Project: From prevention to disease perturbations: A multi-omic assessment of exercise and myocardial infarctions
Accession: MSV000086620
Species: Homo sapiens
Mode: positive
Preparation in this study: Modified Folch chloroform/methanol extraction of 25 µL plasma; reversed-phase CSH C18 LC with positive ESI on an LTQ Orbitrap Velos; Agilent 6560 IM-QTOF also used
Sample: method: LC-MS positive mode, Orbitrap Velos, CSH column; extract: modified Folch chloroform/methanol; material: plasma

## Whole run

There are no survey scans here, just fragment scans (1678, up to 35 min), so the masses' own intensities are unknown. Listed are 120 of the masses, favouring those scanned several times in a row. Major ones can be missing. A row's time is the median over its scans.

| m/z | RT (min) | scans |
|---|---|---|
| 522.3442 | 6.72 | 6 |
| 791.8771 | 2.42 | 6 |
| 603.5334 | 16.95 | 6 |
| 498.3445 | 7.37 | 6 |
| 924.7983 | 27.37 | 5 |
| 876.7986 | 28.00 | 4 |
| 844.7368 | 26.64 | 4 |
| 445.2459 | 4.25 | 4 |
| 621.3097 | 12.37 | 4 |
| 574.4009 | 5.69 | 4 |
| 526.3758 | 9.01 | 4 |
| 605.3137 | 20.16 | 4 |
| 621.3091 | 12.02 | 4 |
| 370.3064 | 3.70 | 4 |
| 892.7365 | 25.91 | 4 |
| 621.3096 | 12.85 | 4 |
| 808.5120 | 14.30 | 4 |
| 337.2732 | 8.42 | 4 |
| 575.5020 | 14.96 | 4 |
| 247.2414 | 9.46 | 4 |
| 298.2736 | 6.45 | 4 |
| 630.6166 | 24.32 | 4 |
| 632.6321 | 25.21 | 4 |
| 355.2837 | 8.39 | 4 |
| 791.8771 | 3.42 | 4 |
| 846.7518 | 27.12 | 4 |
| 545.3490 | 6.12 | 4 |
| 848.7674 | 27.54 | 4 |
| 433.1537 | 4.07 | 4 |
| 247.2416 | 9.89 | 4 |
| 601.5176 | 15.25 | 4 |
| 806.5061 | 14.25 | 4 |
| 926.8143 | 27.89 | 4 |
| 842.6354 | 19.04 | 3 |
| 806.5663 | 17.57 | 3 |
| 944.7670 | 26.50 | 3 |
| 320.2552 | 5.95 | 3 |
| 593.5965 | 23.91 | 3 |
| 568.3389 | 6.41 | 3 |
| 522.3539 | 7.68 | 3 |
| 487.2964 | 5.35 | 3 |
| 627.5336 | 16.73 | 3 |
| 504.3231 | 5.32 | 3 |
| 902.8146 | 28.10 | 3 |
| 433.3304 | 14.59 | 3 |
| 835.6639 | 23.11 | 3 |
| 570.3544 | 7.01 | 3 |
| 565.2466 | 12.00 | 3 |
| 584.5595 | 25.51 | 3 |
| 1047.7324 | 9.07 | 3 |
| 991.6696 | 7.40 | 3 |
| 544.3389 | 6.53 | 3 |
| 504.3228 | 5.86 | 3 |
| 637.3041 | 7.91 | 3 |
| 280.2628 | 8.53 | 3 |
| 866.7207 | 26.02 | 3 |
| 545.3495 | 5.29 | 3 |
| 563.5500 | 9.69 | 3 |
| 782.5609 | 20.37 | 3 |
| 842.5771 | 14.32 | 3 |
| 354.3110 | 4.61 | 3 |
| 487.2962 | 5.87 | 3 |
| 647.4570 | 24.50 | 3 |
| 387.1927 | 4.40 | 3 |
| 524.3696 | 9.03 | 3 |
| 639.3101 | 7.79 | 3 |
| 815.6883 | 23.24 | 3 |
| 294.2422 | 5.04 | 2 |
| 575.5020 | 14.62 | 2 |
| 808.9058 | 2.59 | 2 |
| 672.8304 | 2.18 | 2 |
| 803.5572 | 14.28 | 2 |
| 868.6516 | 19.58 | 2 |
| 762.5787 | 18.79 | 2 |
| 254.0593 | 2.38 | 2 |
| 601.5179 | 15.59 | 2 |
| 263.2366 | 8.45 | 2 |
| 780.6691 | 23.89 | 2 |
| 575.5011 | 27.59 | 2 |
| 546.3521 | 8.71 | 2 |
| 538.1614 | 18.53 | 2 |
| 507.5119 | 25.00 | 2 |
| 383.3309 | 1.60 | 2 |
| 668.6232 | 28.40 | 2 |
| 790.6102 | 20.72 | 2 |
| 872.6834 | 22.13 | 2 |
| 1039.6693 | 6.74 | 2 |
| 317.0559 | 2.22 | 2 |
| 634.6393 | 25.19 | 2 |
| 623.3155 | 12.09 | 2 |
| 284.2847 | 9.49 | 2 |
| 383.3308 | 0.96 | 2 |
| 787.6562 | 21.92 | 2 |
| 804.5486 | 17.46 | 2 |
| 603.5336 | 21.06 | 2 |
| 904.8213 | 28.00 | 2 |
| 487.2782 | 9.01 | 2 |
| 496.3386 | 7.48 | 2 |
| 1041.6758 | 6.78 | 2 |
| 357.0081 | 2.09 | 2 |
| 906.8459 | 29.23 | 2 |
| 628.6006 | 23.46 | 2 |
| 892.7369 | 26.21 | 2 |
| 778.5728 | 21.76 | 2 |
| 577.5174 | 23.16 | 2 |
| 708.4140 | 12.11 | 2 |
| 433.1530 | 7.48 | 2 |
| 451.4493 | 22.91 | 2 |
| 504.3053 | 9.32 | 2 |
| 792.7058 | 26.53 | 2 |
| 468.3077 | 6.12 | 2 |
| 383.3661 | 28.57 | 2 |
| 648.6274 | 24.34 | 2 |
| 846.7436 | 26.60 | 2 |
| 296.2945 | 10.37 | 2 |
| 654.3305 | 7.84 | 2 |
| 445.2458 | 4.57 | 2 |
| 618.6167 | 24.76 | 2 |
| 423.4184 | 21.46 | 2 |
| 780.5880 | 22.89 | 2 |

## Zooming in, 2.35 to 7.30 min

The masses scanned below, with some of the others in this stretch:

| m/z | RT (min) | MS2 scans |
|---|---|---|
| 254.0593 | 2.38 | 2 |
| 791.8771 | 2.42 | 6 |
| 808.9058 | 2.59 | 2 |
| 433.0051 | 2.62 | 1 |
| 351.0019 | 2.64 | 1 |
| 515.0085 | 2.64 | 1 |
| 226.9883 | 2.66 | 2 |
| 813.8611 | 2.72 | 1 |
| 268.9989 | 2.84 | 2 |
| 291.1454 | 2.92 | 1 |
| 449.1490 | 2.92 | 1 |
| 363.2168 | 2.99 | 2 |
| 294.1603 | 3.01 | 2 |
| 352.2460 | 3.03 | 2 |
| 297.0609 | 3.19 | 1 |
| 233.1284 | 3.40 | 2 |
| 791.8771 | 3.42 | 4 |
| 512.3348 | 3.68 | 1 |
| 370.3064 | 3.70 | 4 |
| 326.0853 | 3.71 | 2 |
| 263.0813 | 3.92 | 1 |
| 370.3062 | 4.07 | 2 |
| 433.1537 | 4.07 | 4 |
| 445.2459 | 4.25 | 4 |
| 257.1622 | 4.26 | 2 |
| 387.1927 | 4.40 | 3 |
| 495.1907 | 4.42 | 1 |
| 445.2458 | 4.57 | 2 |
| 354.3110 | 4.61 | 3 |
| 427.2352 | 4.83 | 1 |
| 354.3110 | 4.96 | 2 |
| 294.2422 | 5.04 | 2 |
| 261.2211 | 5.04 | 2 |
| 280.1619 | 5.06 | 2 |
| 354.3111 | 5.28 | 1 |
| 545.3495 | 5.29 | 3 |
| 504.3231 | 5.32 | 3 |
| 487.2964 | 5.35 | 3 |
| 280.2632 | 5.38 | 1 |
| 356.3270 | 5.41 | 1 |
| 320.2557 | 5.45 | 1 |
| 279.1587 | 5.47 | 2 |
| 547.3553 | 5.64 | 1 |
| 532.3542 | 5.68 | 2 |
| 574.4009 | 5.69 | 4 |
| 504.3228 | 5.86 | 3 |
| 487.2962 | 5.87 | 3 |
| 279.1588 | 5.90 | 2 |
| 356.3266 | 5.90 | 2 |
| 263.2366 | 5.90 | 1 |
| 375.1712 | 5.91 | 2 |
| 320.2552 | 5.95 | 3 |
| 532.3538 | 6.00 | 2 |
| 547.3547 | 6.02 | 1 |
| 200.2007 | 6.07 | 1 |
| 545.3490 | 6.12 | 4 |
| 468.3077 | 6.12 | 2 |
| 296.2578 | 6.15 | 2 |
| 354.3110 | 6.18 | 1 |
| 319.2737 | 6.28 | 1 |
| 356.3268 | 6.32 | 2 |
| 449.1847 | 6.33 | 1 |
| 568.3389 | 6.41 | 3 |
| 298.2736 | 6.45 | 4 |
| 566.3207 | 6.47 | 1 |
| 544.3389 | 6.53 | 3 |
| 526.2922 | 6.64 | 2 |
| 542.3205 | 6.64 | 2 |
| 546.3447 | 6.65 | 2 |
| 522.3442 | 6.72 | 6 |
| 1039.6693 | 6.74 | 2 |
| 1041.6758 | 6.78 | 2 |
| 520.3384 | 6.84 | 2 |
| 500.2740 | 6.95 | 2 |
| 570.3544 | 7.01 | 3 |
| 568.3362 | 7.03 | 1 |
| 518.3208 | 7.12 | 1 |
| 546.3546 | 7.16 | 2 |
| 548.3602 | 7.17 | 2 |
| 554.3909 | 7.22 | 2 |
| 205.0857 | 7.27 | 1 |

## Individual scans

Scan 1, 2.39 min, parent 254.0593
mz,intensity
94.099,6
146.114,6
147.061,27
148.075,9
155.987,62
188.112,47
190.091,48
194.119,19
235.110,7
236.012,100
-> Ion formula C10H12N3O3S+; adduct and structure open. This scan alone may not settle the call. Some main peaks are unassigned, so the spectrum may be mixed.

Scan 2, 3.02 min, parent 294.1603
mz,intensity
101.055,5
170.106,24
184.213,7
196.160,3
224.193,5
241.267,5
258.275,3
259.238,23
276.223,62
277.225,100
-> Ion formula C18H20N3O+; adduct and structure open. This scan alone may not settle the call. Some main peaks are unassigned, so the spectrum may be mixed.

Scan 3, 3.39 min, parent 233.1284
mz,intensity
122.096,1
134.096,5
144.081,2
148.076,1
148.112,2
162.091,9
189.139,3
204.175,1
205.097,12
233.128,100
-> Precursor loses C2H4 to 205.097, CO2 to 189.139. Tentative formulas, best first: C13H17N2O2+ 0.89. If right, neutral C13H16N2O2, [M+H]+. Under C13H17N2O2+: fragment formulas: 205.097 C11H13N2O2+, 189.139 C12H17N2+, 162.091 C10H12NO+, 148.112 C10H14N+, 148.076 C9H10NO+, 144.081 C10H10N+, 134.096 C9H12N+, 122.096 C8H12N+. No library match.

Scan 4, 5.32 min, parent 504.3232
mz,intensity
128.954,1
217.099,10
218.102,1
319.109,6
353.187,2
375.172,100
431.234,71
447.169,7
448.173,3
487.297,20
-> Tentative composition C29H47NO4P+.
Ranked candidates for C29H43O4P [M+NH4]+:
- CC(C)(C)c1cc2c(c(C(C)(C)C)c1)OP(=O)(O)Oc1c(cc(C(C)(C)C)cc1C(C)(C)C)C2, p=0.47
- not listed, p=0.53
Peaks:
- 217.099: C10H18O3P+
- 319.109: C17H20O4P+
- 375.172: C21H28O4P+
- 431.234: C25H36O4P+
- 487.297: C29H44O4P+

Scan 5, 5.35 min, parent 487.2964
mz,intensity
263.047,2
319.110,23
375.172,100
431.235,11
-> [M+H]+ of C29H43O4P; best candidate, uncertain: CC(C)(C)c1cc2c(c(C(C)(C)C)c1)OP(=O)(O)Oc1c(cc(C(C)(C)C)cc1C(C)(C)C)C2. Class: Organic phosphoric acids and derivatives.
Ranked candidates for C29H43O4P [M+H]+:
- CC(C)(C)c1cc2c(c(C(C)(C)C)c1)OP(=O)(O)Oc1c(cc(C(C)(C)C)cc1C(C)(C)C)C2, p=0.54
- CC(C)(C)c1ccc2c(C(C)(C)C)c1Cc1c(C(C)(C)C)ccc(c1C(C)(C)C)OP(=O)(O)O2, p=0.04
- COP1(=O)Oc2c(cc(C(C)(C)C)cc2C(C)(C)C)-c2cc(C(C)(C)C)cc(C(C)(C)C)c2O1, p=0.04
- CC(C)(C)c1cc2c(c(C(C)(C)C)c1)Cc1c(cc(C(C)(C)C)cc1C(C)(C)C)OP(=O)(O)O2, p=0.04
- not listed, p=0.34
Peaks:
- 319.110: C17H20O4P+
- 375.172: C21H28O4P+
- 431.235: C25H36O4P+

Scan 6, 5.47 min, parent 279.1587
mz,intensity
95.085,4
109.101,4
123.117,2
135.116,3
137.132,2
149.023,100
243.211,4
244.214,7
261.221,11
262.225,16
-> C16H23O4+; most likely C16H22O4 as [M+H]+. No structure assigned.
Peaks:
- 95.085: C7H11+
- 149.023: C8H5O3+

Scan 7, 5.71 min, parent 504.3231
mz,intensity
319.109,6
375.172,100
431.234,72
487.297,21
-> Tentative composition C29H47NO4P+.
Ranked candidates for C29H43O4P [M+NH4]+:
- CC(C)(C)c1cc2c(c(C(C)(C)C)c1)OP(=O)(O)Oc1c(cc(C(C)(C)C)cc1C(C)(C)C)C2, p=0.47
- not listed, p=0.53
Peaks:
- 319.109: C17H20O4P+
- 375.172: C21H28O4P+
- 431.234: C25H36O4P+
- 487.297: C29H44O4P+

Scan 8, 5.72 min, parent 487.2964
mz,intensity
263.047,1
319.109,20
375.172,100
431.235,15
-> [M+H]+ of C29H43O4P; best candidate, uncertain: CC(C)(C)c1cc2c(c(C(C)(C)C)c1)OP(=O)(O)Oc1c(cc(C(C)(C)C)cc1C(C)(C)C)C2.
Ranked candidates for C29H43O4P [M+H]+:
- CC(C)(C)c1cc2c(c(C(C)(C)C)c1)OP(=O)(O)Oc1c(cc(C(C)(C)C)cc1C(C)(C)C)C2, p=0.54
- CC(C)(C)c1ccc2c(C(C)(C)C)c1Cc1c(C(C)(C)C)ccc(c1C(C)(C)C)OP(=O)(O)O2, p=0.04
- COP1(=O)Oc2c(cc(C(C)(C)C)cc2C(C)(C)C)-c2cc(C(C)(C)C)cc(C(C)(C)C)c2O1, p=0.04
- CC(C)(C)c1cc2c(c(C(C)(C)C)c1)Cc1c(cc(C(C)(C)C)cc1C(C)(C)C)OP(=O)(O)O2, p=0.04
- not listed, p=0.34
Peaks:
- 319.109: C17H20O4P+
- 375.172: C21H28O4P+
- 431.235: C25H36O4P+

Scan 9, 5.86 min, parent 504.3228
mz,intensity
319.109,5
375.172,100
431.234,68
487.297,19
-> Appears at about the same time as scan 8, and the two masses fit one molecule, C29H43O4P, as [M+H]+ there and [M+NH4]+ here. That would make the ion C29H47NO4P+.
Ranked candidates for C29H43O4P [M+NH4]+:
- CC(C)(C)c1cc2c(c(C(C)(C)C)c1)OP(=O)(O)Oc1c(cc(C(C)(C)C)cc1C(C)(C)C)C2, p=0.47
- not listed, p=0.53
Peaks:
- 319.109: C17H20O4P+
- 375.172: C21H28O4P+
- 431.234: C25H36O4P+
- 487.297: C29H44O4P+

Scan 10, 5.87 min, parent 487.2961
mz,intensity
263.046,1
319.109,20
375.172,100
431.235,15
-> [M+H]+ of C29H43O4P; best candidate, uncertain: CC(C)(C)c1cc2c(c(C(C)(C)C)c1)OP(=O)(O)Oc1c(cc(C(C)(C)C)cc1C(C)(C)C)C2.
Ranked candidates for C29H43O4P [M+H]+:
- CC(C)(C)c1cc2c(c(C(C)(C)C)c1)OP(=O)(O)Oc1c(cc(C(C)(C)C)cc1C(C)(C)C)C2, p=0.54
- CC(C)(C)c1ccc2c(C(C)(C)C)c1Cc1c(C(C)(C)C)ccc(c1C(C)(C)C)OP(=O)(O)O2, p=0.04
- COP1(=O)Oc2c(cc(C(C)(C)C)cc2C(C)(C)C)-c2cc(C(C)(C)C)cc(C(C)(C)C)c2O1, p=0.04
- CC(C)(C)c1cc2c(c(C(C)(C)C)c1)Cc1c(cc(C(C)(C)C)cc1C(C)(C)C)OP(=O)(O)O2, p=0.04
- not listed, p=0.34
Peaks:
- 319.109: C17H20O4P+
- 375.172: C21H28O4P+
- 431.235: C25H36O4P+

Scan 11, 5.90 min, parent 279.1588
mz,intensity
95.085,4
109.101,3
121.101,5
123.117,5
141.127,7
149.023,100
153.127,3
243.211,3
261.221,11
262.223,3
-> C16H23O4+; most likely C16H22O4 as [M+H]+. No structure assigned.
Peaks:
- 121.101: C9H13+
- 123.117: C9H15+
- 141.127: C9H17O+
- 149.023: C8H5O3+

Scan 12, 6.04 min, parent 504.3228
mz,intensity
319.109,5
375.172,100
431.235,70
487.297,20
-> This mass peaks at the same time as that of scan 8, and the two masses fit one molecule, C29H43O4P, as [M+H]+ there and [M+NH4]+ here. That would make the ion C29H47NO4P+.
Ranked candidates for C29H43O4P [M+NH4]+:
- CC(C)(C)c1cc2c(c(C(C)(C)C)c1)OP(=O)(O)Oc1c(cc(C(C)(C)C)cc1C(C)(C)C)C2, p=0.47
- not listed, p=0.53
Peaks:
- 319.109: C17H20O4P+
- 375.172: C21H28O4P+
- 431.235: C25H36O4P+
- 487.297: C29H44O4P+

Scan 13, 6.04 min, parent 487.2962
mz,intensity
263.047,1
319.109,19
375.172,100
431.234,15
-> [M+H]+ of C29H43O4P; best candidate, uncertain: CC(C)(C)c1cc2c(c(C(C)(C)C)c1)OP(=O)(O)Oc1c(cc(C(C)(C)C)cc1C(C)(C)C)C2.
Ranked candidates for C29H43O4P [M+H]+:
- CC(C)(C)c1cc2c(c(C(C)(C)C)c1)OP(=O)(O)Oc1c(cc(C(C)(C)C)cc1C(C)(C)C)C2, p=0.54
- CC(C)(C)c1ccc2c(C(C)(C)C)c1Cc1c(C(C)(C)C)ccc(c1C(C)(C)C)OP(=O)(O)O2, p=0.04
- COP1(=O)Oc2c(cc(C(C)(C)C)cc2C(C)(C)C)-c2cc(C(C)(C)C)cc(C(C)(C)C)c2O1, p=0.04
- CC(C)(C)c1cc2c(c(C(C)(C)C)c1)Cc1c(cc(C(C)(C)C)cc1C(C)(C)C)OP(=O)(O)O2, p=0.04
- not listed, p=0.34
Peaks:
- 319.109: C17H20O4P+
- 375.172: C21H28O4P+
- 431.234: C25H36O4P+

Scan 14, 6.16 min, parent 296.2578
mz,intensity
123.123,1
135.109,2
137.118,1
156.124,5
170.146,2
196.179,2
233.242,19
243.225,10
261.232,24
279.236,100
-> Ion formula C18H34NO2+; adduct and structure open. This scan alone may not settle the call. Some main peaks are unassigned, so the spectrum may be mixed.

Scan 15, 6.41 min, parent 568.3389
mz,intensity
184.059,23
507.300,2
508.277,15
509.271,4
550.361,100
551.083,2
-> Ion formula C30H51NO7P+; adduct and structure open. This scan alone may not settle the call. Some main peaks are unassigned, so the spectrum may be mixed.

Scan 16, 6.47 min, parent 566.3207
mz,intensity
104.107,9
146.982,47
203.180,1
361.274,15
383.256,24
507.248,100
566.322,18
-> Likely the lipid LPC 20:4 (C28H50NO7P, [M+Na]+).
Peaks:
- 104.107: C5H14NO+
- 146.982: C2H5NaO4P+
- 361.274: C23H37O3+
- 507.248: C25H41NaO7P+
- 566.322: C28H50NNaO7P+ precursor

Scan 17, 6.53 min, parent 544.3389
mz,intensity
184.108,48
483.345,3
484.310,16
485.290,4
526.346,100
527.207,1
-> Comes out with scan 16, and the two masses fit one molecule, C28H50NO7P, as [M+Na]+ there and [M+H]+ here. That would make the ion C28H51NO7P+.

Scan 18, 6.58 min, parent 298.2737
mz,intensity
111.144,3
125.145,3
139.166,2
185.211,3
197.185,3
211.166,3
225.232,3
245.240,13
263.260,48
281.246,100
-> Tentative composition C18H36NO2+.

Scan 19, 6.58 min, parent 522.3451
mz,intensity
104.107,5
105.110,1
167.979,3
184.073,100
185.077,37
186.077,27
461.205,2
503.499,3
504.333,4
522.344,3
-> Likely the lipid LPC 18:2 (C26H50NO7P, [M+H]+). The selected precursor is its M+2 isotope peak.

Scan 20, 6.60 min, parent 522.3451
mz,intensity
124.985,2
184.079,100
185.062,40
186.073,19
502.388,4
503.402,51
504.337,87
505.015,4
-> Tentative composition C26H51NO7P+. The selected precursor is its M+2 isotope peak.

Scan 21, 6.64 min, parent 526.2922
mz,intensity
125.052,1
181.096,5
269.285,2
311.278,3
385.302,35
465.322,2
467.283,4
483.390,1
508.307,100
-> Ion formula C27H45NO7P+; adduct and structure open. This scan alone may not settle the call.

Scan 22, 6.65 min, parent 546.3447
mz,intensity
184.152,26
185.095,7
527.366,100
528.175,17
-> Tentative composition C28H51NO7P+. The selected precursor is its M+2 isotope peak.

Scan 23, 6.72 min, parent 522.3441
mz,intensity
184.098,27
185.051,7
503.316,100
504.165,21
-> Tentative composition C26H51NO7P+. The selected precursor is its M+2 isotope peak.

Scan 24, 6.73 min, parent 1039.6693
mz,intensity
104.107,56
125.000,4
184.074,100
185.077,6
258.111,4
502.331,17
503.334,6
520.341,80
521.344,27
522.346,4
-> Tentative composition C52H101N2O14P2+. Class: Glycerophospholipids.
Peaks:
- 104.107: C5H14NO+
- 184.074: C5H15NO4P+

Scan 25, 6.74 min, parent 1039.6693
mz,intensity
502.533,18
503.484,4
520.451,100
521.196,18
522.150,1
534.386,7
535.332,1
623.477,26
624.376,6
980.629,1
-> Tentative composition C52H101N2O14P2+. This scan alone may not settle the call. Some main peaks are unassigned, so the spectrum may be mixed.

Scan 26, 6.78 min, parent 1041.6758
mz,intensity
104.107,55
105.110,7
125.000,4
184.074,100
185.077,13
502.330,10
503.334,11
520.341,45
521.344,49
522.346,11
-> Tentative composition C52H101N2O14P2+. The selected precursor is its M+2 isotope peak.

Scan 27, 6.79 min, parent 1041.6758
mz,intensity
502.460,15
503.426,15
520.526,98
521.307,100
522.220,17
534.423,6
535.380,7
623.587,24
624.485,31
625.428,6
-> Tentative composition C52H101N2O14P2+. The selected precursor is its M+2 isotope peak.

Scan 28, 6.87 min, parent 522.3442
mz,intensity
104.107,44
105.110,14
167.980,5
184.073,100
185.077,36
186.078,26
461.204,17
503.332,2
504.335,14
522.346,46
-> Precursor loses H2O to 504.335. Fragments with one fitting formula: 104.107 C5H14NO+. Commonly read as 104.107 (choline), though other structures fit. No confident formula. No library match.

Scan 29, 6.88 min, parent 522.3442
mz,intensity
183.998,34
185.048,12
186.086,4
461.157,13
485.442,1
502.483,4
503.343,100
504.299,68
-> Tentative composition C26H51NO7P+. The selected precursor is its M+2 isotope peak.

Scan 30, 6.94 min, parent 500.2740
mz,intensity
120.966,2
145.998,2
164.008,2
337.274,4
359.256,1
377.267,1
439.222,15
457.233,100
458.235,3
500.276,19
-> Tentatively the lipid LPE 18:2 (C23H44NO7P, [M+Na]+).
Peaks:
- 337.274: C21H37O3+
- 439.222: C21H37NaO6P+
- 457.233: C21H39NaO7P+
- 500.276: C23H44NNaO7P+ precursor

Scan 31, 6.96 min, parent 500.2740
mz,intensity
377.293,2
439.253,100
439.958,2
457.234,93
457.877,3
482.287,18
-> Ion formula C23H44NNaO7P+; adduct and structure open. This scan alone may not settle the call.

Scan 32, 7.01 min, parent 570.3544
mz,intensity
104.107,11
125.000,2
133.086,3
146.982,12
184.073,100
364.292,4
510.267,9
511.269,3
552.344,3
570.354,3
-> Likely the lipid LPC 22:5 (C30H52NO7P, [M+H]+).
Peaks:
- 104.107: C5H14NO+
- 184.073: C5H15NO4P+
- 570.354: C30H53NO7P+ precursor

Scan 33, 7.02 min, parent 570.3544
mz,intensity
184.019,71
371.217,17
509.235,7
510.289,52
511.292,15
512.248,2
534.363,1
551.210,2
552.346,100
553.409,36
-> Ion formula C30H53NO7P+; adduct and structure open. This scan alone may not settle the call. Some main peaks are unassigned, so the spectrum may be mixed.

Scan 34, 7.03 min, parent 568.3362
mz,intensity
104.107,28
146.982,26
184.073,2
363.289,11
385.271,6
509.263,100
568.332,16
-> C28H52NNaO7P+; most likely C28H52NO7P as [M+Na]+. No structure assigned. Class: Glycerophospholipids.
Peaks:
- 104.107: C5H14NO+
- 146.982: C2H5NaO4P+
- 363.289: C23H39O3+
- 509.263: C25H43NaO7P+
- 568.332: C28H52NNaO7P+ precursor

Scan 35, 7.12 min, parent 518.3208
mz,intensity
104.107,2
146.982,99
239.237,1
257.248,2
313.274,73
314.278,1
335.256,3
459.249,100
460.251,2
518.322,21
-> Tentatively the lipid LPC 16:0 (C24H50NO7P, [M+Na]+).
Peaks:
- 146.982: C2H5NaO4P+
- 313.274: C19H37O3+
- 459.249: C21H41NaO7P+
- 518.322: C24H50NNaO7P+ precursor

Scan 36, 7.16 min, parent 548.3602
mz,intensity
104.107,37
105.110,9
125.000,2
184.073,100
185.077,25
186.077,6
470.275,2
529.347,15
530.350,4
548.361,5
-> Tentatively the lipid LPC 20:3 (C28H52NO7P, [M+H]+). The selected precursor is its M+2 isotope peak.

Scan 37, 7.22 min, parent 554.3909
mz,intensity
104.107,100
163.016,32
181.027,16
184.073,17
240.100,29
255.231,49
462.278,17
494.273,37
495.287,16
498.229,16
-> Tentative composition C26H57N3O7P+. This scan alone may not settle the call.
Peaks:
- 104.107: C5H14NO+
- 163.016: C5H8O4P+
- 184.073: C5H15NO4P+
- 240.100: C8H19NO5P+
- 255.231: C16H31O2+

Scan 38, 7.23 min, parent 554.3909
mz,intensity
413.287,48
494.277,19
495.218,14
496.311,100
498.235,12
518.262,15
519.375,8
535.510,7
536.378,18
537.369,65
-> Tentative composition C26H57N3O7P+. This scan alone may not settle the call.

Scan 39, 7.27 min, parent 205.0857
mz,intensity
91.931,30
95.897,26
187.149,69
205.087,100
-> Tentative composition C12H13O3+.

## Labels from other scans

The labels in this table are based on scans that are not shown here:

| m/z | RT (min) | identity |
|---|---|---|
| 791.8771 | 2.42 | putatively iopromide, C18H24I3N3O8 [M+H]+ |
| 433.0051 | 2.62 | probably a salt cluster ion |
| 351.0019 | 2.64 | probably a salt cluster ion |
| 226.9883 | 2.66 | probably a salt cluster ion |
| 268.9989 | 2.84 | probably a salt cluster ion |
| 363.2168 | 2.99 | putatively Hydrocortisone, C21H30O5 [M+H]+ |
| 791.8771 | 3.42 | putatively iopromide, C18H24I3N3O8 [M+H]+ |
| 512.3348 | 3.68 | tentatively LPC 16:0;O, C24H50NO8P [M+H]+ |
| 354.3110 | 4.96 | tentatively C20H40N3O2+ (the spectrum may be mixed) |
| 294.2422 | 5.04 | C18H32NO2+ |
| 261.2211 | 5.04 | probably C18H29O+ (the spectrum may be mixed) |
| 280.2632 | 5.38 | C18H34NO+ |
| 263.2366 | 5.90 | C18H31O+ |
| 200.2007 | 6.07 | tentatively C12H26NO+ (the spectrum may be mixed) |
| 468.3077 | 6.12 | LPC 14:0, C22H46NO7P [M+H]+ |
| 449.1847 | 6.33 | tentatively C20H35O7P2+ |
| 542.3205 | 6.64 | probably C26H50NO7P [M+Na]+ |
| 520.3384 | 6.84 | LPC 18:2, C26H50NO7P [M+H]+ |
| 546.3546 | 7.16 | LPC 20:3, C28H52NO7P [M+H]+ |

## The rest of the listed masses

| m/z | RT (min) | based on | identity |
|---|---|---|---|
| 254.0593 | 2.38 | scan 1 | probably C10H12N3O3S+ (the spectrum may be mixed) |
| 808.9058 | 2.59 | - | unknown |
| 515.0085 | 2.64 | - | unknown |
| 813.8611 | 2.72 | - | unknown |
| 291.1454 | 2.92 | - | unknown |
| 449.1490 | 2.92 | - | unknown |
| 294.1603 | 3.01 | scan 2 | probably C18H20N3O+ (the spectrum may be mixed) |
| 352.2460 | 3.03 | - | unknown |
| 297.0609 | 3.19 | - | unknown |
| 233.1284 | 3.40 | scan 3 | unknown |
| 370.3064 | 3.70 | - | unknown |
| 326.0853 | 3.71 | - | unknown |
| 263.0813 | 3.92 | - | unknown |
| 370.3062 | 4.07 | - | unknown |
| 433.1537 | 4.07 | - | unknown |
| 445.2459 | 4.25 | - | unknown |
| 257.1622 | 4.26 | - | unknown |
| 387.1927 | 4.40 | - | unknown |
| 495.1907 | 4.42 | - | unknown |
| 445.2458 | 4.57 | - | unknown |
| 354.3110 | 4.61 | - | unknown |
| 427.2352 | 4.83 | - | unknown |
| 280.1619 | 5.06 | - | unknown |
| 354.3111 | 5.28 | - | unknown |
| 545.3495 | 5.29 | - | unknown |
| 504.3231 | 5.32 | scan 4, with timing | probably [M+NH4]+ of the molecule that gives 487.2964 (C29H43O4P), usually a lab contaminant |
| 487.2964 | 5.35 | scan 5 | tentatively CC(C)(C)c1cc2c(c(C(C)(C)C)c1)OP(=O)(O)Oc1c(cc(C(C)(C)C)cc1C(C)(C)C)C2, C29H43O4P [M+H]+, usually a lab contaminant |
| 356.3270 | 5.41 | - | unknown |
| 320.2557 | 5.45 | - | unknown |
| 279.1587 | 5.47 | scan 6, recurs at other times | probably C16H22O4 [M+H]+ (perhaps background, or a peak's tail) |
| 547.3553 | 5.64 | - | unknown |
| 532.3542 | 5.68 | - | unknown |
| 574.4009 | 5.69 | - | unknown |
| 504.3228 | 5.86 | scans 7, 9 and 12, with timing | probably [M+NH4]+ of the molecule that gives 487.2962 (C29H43O4P), usually a lab contaminant |
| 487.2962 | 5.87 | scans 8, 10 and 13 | tentatively CC(C)(C)c1cc2c(c(C(C)(C)C)c1)OP(=O)(O)Oc1c(cc(C(C)(C)C)cc1C(C)(C)C)C2, C29H43O4P [M+H]+, usually a lab contaminant |
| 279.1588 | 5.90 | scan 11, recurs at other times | probably C16H22O4 [M+H]+ (perhaps background, or a peak's tail) |
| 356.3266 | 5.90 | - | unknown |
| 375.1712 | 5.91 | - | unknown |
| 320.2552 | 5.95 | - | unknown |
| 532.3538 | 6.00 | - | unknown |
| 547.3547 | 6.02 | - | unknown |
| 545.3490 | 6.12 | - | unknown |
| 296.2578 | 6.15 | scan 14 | probably C18H34NO2+ (the spectrum may be mixed) |
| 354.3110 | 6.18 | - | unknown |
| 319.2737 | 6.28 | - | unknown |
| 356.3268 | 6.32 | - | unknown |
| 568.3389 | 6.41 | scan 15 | probably C30H51NO7P+ (the spectrum may be mixed) |
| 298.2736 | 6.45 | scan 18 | tentatively C18H36NO2+ |
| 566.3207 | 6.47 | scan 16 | likely LPC 20:4, C28H50NO7P [M+Na]+ |
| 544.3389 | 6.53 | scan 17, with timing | probably [M+H]+ of the molecule that gives 566.3207 (likely LPC 20:4) |
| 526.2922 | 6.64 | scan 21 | probably C27H45NO7P+ |
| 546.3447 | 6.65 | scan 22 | perhaps an isotope peak of C28H51NO7P+ |
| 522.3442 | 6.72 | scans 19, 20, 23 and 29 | perhaps an isotope peak of C26H51NO7P+ |
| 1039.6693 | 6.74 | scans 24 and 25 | tentatively C52H101N2O14P2+ |
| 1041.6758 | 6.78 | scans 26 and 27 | perhaps an isotope peak of C52H101N2O14P2+ |
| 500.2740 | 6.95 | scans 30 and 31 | tentatively LPE 18:2, C23H44NO7P [M+Na]+ |
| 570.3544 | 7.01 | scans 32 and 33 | likely LPC 22:5, C30H52NO7P [M+H]+ |
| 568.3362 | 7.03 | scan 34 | probably C28H52NO7P [M+Na]+ |
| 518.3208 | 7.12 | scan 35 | tentatively LPC 16:0, C24H50NO7P [M+Na]+ |
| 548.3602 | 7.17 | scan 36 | perhaps an isotope peak of C28H53NO7P+ |
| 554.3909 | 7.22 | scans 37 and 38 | tentatively C26H57N3O7P+ |
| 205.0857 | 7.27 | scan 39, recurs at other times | tentatively C12H13O3+ (perhaps background, or a peak's tail) |

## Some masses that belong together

- At 5.35 min, 2 masses probably come from one molecule, tentatively CC(C)(C)c1cc2c(c(C(C)(C)C)c1)OP(=O)(O)Oc1c(cc(C(C)(C)C)cc1C(C)(C)C)C2 (C29H43O4P), usually a lab contaminant: 487.2964 [M+H]+ and 504.3231 [M+NH4]+.
- At 5.87 min, 2 masses probably come from one molecule, tentatively CC(C)(C)c1cc2c(c(C(C)(C)C)c1)OP(=O)(O)Oc1c(cc(C(C)(C)C)cc1C(C)(C)C)C2 (C29H43O4P), usually a lab contaminant: 487.2962 [M+H]+ and 504.3228 [M+NH4]+.
- At 6.47 min, 2 masses probably come from one molecule, likely LPC 20:4 (C28H50NO7P): 566.3207 [M+Na]+ and 544.3389 [M+H]+.